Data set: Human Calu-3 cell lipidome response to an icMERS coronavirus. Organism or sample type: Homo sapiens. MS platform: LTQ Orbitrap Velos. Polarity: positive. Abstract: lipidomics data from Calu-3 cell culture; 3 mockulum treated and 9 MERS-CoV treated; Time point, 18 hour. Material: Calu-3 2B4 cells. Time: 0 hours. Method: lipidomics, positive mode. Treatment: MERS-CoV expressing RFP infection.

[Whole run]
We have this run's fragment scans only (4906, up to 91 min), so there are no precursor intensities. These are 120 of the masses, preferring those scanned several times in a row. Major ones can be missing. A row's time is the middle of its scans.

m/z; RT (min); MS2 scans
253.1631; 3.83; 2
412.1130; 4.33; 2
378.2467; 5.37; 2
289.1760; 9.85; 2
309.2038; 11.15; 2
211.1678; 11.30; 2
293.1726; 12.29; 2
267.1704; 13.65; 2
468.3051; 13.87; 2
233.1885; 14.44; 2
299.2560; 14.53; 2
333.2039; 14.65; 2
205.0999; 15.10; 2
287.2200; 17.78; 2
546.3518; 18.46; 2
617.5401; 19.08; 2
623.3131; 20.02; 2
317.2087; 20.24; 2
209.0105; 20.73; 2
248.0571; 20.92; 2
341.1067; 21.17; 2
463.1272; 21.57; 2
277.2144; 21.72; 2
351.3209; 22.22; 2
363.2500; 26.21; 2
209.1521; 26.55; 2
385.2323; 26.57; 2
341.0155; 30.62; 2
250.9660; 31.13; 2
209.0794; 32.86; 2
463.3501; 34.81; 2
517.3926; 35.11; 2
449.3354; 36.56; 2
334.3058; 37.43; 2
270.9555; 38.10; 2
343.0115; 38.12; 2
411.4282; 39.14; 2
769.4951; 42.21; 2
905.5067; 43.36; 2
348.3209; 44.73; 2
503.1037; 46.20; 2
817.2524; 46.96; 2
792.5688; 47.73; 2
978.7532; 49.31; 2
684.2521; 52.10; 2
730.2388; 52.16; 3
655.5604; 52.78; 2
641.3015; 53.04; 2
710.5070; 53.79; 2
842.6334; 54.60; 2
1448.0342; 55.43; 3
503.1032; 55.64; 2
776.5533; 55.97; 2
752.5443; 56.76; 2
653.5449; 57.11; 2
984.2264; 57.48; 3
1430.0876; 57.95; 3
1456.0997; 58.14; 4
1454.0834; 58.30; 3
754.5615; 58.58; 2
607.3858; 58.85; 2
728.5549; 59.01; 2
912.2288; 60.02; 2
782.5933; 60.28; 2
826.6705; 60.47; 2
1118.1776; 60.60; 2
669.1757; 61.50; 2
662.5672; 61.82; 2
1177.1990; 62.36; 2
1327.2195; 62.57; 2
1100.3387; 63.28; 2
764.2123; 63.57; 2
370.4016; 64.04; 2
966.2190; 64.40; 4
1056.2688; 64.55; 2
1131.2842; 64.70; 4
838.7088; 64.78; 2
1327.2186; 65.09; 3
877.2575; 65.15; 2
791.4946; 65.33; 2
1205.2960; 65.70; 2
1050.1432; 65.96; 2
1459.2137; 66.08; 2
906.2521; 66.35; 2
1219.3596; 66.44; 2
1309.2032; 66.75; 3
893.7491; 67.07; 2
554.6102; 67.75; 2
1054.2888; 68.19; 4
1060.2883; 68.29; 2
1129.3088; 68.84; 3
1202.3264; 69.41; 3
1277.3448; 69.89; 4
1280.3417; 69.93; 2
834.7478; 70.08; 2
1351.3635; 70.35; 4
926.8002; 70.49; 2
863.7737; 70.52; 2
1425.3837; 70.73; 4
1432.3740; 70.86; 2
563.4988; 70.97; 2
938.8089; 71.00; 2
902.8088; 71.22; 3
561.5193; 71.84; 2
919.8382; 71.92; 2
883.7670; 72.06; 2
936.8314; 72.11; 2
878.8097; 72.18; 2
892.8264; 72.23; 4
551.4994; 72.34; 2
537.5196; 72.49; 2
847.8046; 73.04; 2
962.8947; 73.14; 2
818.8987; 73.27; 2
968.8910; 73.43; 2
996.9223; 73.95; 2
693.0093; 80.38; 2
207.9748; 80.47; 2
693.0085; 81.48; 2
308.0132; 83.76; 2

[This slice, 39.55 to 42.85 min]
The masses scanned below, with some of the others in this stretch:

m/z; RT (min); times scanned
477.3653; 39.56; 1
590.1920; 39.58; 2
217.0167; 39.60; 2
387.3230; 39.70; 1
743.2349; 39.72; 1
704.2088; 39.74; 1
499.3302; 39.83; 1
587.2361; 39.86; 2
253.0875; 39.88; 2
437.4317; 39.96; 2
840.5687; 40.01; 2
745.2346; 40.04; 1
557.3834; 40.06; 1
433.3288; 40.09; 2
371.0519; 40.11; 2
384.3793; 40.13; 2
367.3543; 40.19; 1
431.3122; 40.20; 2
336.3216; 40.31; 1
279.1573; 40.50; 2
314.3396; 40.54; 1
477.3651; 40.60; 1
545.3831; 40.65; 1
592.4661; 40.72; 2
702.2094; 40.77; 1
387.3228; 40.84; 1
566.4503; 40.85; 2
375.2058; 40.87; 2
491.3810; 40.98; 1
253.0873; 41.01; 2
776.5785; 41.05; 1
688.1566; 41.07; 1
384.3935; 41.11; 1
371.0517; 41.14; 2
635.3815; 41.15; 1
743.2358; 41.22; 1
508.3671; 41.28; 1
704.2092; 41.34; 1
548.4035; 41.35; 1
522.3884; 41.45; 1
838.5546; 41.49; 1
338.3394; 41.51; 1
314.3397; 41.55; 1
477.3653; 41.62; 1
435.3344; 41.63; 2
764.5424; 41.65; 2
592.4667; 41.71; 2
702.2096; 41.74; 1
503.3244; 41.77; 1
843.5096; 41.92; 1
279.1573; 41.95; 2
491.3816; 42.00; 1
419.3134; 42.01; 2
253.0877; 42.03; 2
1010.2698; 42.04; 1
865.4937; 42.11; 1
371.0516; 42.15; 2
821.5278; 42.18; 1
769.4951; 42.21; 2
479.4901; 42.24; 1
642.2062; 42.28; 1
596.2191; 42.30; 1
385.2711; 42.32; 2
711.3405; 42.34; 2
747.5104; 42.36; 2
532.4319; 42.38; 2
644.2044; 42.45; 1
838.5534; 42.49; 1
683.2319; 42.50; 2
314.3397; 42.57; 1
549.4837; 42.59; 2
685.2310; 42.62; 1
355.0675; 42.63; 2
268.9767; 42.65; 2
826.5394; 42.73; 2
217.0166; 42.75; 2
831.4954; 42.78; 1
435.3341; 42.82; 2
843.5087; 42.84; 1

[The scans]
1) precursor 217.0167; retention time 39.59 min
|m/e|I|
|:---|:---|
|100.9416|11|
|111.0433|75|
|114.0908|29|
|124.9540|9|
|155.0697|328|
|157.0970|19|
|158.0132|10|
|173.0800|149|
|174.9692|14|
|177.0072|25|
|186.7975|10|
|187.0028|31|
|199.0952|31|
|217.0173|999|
Formula: undetermined. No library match.

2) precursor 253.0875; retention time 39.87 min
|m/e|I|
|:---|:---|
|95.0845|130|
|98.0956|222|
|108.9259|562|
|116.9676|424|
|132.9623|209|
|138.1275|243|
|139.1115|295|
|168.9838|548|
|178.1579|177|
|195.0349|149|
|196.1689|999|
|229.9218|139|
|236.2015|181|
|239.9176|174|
Small ions: 139.1115 C9H15O+. Formula: undetermined. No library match.

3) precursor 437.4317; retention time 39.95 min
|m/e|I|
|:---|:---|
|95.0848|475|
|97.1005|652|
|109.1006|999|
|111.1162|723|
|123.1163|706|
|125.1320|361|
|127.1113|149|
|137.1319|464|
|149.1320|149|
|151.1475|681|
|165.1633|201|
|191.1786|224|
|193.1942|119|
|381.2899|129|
Ion C29H57O2+, likely [M+H]+ of C29H56O2; structure open.
Peak assignments: 193.1942: C14H25+; 191.1786: C14H23+; 165.1633: C12H21+; 151.1475: C11H19+; 149.1320: C11H17+; 137.1319: C10H17+; 127.1113: C8H15O+; 125.1320: C9H17+; 123.1163: C9H15+; 111.1162: C8H15+; 109.1006: C8H13+; 97.1005: C7H13+; 95.0848: C7H11+

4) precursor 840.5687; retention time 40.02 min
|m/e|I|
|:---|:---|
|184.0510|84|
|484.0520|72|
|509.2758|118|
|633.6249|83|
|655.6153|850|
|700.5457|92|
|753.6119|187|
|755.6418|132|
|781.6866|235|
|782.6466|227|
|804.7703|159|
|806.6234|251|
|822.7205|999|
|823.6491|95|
Ion formula probably C46H83NO10P+.

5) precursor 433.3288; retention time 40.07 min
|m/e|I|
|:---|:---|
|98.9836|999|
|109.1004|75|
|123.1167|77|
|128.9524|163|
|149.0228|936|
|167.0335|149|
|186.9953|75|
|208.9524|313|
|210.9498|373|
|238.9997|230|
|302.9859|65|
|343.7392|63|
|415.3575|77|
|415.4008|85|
Ion formula probably C27H45O4+.

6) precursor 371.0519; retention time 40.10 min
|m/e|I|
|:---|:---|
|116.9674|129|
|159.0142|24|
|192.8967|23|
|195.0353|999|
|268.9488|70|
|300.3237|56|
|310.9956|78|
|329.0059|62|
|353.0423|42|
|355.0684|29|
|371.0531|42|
Likely metal adduct ion. A better scan would help confirm this.

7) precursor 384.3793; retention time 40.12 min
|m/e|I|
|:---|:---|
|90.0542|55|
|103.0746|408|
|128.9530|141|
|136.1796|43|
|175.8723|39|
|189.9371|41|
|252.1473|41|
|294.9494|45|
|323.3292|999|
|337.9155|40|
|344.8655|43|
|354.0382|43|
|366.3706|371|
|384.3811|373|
Ion formula probably C24H50NO2+. A better scan would help confirm this.
Peak assignments: 384.3811: C24H50NO2+ precursor; 366.3706: C24H48NO+ (H2O lost); 323.3292: C22H43O+ (C2H7NO lost); 103.0746: C5H11O2+

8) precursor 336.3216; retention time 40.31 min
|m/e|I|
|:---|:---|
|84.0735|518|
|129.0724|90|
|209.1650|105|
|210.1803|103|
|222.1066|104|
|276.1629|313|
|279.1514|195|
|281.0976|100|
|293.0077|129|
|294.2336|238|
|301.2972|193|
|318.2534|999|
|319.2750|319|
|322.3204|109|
Ion formula probably C20H43NNaO+. This ion alone may not settle the call.

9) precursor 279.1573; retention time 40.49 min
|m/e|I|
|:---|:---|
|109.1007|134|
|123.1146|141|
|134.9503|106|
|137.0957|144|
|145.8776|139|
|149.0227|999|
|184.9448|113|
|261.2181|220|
Ion C16H23O4+, likely [M+H]+ of C16H22O4; structure open. A better scan would help confirm this.
Peak assignments: 149.0227: C8H5O3+; 137.0957: C9H13O+; 109.1007: C8H13+
Ranked candidates for C16H22O4 [M+H]+: Octyl hydrogen phthalate, CCCCCCCCOC(=O)c1ccccc1C(=O)O (0.23); Dibutyl phthalate, CCCCOC(=O)c1ccccc1C(=O)OCCCC (0.05); Diisobutyl phthalate, CC(C)COC(=O)c1ccccc1C(=O)OCC(C)C (0.05); something else (0.67)

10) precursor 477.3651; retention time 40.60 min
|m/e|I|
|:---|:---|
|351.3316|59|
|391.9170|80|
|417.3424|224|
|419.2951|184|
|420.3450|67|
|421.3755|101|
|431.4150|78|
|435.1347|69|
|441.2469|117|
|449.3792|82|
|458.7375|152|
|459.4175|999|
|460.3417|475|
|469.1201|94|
Ion formula probably C28H49N2O4+.

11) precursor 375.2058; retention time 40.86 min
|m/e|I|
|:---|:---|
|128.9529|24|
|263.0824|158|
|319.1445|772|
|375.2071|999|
Mass differences fit C4H8 to 319.1445. Formula candidates: C23H32ClO2+, score 0.37. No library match.

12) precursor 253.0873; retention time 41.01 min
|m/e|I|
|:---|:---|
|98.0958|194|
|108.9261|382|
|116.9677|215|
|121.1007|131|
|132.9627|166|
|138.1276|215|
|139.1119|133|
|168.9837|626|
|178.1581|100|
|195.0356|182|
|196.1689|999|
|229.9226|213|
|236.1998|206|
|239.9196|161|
Small ions: 121.1007 C9H13+. Formula: undetermined. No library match.

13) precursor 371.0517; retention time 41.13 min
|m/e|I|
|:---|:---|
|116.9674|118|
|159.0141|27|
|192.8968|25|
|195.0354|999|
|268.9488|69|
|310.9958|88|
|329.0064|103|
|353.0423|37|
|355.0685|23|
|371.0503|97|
Likely metal adduct ion.

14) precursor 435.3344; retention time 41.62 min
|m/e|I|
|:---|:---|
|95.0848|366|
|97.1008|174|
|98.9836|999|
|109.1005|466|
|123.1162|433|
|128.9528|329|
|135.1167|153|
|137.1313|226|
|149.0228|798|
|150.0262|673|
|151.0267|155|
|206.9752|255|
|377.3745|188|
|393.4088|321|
Small ions: 135.1167 C10H15+, 123.1162 C9H15+, 109.1005 C8H13+, 97.1008 C7H13+, 95.0848 C7H11+. Formula: undetermined. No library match.

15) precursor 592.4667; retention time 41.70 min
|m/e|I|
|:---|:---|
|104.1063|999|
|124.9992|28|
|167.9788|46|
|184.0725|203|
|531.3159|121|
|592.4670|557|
Ion C32H67NO6P+, likely [M+H]+ of C32H66NO6P; structure open.
Peak assignments: 592.4670: C32H67NO6P+ precursor; 184.0725: C5H15NO4P+; 104.1063: C5H14NO+

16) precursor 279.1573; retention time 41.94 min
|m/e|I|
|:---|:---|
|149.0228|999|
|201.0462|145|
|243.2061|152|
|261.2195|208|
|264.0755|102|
Ion C16H23O4+, likely [M+H]+ of C16H22O4; structure open. Likely class: Benzene and substituted derivatives.
Peak assignments: 149.0228: C8H5O3+
Ranked candidates for C16H22O4 [M+H]+: Dibutyl phthalate, CCCCOC(=O)c1ccccc1C(=O)OCCCC (0.27); Octyl hydrogen phthalate, CCCCCCCCOC(=O)c1ccccc1C(=O)O (0.07); Diisobutyl phthalate, CC(C)COC(=O)c1ccccc1C(=O)OCC(C)C (0.07); something else (0.59)

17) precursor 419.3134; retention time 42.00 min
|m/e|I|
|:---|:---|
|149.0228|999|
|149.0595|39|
Ion C26H43O4+, likely [M+H]+ of C26H42O4; structure open.
Peak assignments: 149.0228: C8H5O3+
Ranked candidates for C26H42O4 [M+H]+: Diisononyl phthalate, CC(C)CCCCCCOC(=O)c1ccccc1C(=O)OCCCCCCC(C)C (0.27); Octyl decyl phthalate, CCCCCCCCCCOC(=O)c1ccccc1C(=O)OCCCCCCCC (0.03); something else (0.70)

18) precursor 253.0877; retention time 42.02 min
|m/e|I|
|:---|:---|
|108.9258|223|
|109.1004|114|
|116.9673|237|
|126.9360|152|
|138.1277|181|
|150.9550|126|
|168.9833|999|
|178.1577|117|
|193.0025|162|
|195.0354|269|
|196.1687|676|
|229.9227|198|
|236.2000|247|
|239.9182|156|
Small ions: 109.1004 C8H13+. Formula: undetermined. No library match.

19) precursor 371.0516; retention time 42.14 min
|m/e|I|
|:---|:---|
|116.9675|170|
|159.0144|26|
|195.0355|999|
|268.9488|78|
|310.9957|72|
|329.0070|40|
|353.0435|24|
Likely metal adduct ion.

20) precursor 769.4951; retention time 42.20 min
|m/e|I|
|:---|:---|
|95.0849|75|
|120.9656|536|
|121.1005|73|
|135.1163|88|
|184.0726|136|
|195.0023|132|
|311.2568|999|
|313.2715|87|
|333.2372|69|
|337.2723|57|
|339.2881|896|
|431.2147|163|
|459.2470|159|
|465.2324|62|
Ion formula probably C40H75NaO10P+.
Peak assignments: 459.2470: C21H41NaO7P+; 431.2147: C19H37NaO7P+; 339.2881: C21H39O3+; 337.2723: C21H37O3+; 313.2715: C19H37O3+; 311.2568: C19H35O3+; 195.0023: C3H9NaO6P+; 135.1163: C10H15+; 121.1005: C9H13+; 95.0849: C7H11+

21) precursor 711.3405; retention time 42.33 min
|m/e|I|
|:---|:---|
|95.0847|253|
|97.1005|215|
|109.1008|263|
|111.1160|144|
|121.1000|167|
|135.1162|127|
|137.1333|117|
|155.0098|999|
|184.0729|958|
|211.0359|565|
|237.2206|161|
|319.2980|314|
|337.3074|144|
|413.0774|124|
Small ions: 135.1162 C10H15+, 111.1160 C8H15+, 109.1008 C8H13+, 97.1005 C7H13+, 95.0847 C7H11+. Formula candidates: C36H52N2NaO11+, score 0.09. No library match.

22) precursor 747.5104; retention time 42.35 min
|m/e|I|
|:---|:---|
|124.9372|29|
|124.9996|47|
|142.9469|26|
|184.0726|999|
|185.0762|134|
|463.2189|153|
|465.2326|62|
Formula candidates: C42H71N2O9+, score 0.10. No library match.

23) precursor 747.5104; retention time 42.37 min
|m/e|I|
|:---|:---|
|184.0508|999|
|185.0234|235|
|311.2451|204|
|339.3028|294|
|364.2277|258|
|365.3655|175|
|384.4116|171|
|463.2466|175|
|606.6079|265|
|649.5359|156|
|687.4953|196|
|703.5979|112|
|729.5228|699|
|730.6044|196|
Ion formula probably C40H76O10P+. This ion alone may not settle the call.

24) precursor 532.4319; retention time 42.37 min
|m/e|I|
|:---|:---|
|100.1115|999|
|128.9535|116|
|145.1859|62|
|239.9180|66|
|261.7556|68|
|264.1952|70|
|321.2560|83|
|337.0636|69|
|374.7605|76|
Ion formula probably C33H58NO4+.
Peak assignments: 264.1952: C16H26NO2+; 100.1115: C6H14N+

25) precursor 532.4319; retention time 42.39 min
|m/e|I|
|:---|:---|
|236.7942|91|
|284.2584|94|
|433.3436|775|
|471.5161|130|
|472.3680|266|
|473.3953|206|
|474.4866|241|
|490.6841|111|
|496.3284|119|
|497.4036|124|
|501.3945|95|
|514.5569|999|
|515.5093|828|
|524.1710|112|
Ion formula probably C33H58NO4+.

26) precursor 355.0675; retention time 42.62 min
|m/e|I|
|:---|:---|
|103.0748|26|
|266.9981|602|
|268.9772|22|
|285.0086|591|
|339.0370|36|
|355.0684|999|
Likely siloxane background ion.

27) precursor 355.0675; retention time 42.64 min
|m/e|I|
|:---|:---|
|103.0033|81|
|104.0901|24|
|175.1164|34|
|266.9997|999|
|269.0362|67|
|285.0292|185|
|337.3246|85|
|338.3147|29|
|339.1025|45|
Likely siloxane background ion. A better scan would help confirm this.

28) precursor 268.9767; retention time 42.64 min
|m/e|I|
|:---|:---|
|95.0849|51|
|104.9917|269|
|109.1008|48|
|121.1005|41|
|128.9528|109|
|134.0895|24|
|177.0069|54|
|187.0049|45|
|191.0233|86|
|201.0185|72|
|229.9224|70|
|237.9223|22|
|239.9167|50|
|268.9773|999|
Formula: undetermined. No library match.

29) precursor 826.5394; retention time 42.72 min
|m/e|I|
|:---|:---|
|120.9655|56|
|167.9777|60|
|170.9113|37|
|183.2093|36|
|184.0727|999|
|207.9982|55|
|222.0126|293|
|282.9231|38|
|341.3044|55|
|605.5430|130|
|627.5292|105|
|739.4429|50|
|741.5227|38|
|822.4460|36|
Ion formula probably C41H81NO13P+. This ion alone may not settle the call.
Peak assignments: 341.3044: C21H41O3+; 184.0727: C5H15NO4P+; 167.9777: C2H2NO8+

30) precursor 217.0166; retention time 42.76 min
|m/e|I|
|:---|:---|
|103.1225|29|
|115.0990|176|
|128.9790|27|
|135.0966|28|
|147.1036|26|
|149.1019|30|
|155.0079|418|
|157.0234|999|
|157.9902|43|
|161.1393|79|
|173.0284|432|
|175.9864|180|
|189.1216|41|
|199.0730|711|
Mass differences fit CO2 to 173.0284. Formula: undetermined. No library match.

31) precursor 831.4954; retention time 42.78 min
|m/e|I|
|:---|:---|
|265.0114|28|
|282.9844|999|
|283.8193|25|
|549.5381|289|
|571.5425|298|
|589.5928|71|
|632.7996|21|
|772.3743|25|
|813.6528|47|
Likely the lipid PI 32:1 (C41H77O13P, [M+Na]+). A better scan would help confirm this.
Peak assignments: 549.5381: C40H69+

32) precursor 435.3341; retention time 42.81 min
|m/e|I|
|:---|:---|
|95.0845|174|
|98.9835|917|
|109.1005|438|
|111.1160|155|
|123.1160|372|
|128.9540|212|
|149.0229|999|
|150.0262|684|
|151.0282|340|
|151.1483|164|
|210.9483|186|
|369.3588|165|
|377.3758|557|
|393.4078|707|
Small ions: 123.1160 C9H15+, 111.1160 C8H15+, 109.1005 C8H13+, 95.0845 C7H11+. Formula: undetermined. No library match.

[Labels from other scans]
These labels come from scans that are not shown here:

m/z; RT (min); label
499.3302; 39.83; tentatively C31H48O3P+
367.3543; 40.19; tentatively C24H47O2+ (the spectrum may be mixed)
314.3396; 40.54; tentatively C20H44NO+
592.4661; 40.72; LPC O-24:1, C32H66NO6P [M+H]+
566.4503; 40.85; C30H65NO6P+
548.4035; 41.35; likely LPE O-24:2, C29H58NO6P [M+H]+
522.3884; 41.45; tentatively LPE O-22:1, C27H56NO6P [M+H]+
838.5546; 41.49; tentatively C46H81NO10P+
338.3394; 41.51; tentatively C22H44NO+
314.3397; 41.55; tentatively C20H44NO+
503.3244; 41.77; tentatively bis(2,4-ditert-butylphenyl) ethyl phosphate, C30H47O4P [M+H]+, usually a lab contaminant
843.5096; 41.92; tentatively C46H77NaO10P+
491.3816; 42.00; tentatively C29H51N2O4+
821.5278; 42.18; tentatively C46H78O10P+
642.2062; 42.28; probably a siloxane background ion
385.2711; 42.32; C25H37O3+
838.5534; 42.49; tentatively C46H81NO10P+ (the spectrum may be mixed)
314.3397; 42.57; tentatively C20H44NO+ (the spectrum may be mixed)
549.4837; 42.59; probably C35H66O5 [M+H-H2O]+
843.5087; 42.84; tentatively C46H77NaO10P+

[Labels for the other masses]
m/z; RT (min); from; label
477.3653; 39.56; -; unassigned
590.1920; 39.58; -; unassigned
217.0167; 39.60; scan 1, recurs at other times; unassigned (perhaps background, or a peak's tail)
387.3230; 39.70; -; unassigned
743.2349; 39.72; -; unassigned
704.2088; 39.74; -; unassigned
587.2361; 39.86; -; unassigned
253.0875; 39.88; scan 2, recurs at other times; unassigned (perhaps background, or a peak's tail)
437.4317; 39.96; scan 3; probably C29H56O2 [M+H]+
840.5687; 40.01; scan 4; tentatively C46H83NO10P+
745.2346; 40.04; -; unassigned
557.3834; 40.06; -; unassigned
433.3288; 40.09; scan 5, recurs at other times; tentatively C27H45O4+ (perhaps background, or a peak's tail)
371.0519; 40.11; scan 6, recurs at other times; probably a metal adduct ion (perhaps background, or a peak's tail)
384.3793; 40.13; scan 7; tentatively C24H50NO2+
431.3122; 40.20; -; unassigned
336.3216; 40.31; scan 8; tentatively C20H43NNaO+
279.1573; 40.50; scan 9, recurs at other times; probably C16H22O4 [M+H]+ (perhaps background, or a peak's tail)
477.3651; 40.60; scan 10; tentatively C28H49N2O4+
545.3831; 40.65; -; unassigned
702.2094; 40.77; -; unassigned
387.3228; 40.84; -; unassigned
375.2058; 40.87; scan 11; unassigned
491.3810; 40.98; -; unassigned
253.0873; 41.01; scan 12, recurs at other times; unassigned (perhaps background, or a peak's tail)
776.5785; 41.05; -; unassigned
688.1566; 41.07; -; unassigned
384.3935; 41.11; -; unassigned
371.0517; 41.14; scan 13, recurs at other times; probably a metal adduct ion (perhaps background, or a peak's tail)
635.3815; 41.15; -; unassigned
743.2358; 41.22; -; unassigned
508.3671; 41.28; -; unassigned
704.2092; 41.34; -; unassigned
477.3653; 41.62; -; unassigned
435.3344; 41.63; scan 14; unassigned
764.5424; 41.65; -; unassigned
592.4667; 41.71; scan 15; probably C32H66NO6P [M+H]+
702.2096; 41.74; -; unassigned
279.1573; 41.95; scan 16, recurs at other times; probably C16H22O4 [M+H]+ (perhaps background, or a peak's tail)
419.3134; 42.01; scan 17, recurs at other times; probably C26H42O4 [M+H]+ (perhaps background, or a peak's tail)
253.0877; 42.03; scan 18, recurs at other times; unassigned (perhaps background, or a peak's tail)
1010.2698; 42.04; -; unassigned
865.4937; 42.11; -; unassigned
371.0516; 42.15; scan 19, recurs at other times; probably a metal adduct ion (perhaps background, or a peak's tail)
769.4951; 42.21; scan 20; tentatively C40H75NaO10P+
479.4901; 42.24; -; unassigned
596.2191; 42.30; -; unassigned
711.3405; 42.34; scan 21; unassigned
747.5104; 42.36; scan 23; tentatively C40H76O10P+
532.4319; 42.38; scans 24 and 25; tentatively C33H58NO4+
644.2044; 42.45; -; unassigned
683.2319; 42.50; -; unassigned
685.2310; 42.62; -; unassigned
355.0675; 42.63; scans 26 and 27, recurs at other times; probably a siloxane background ion (perhaps background, or a peak's tail)
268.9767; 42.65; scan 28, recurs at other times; unassigned (perhaps background, or a peak's tail)
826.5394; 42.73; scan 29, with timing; probably [M+NH4]+ of the molecule that gives 831.4954 (likely PI 32:1)
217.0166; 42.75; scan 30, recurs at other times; unassigned (perhaps background, or a peak's tail)
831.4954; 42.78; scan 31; likely PI 32:1, C41H77O13P [M+Na]+
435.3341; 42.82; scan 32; unassigned

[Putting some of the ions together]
- At 42.78 min, 2 masses probably come from one molecule, likely PI 32:1 (C41H77O13P): 831.4954 [M+Na]+ and 826.5394 [M+NH4]+.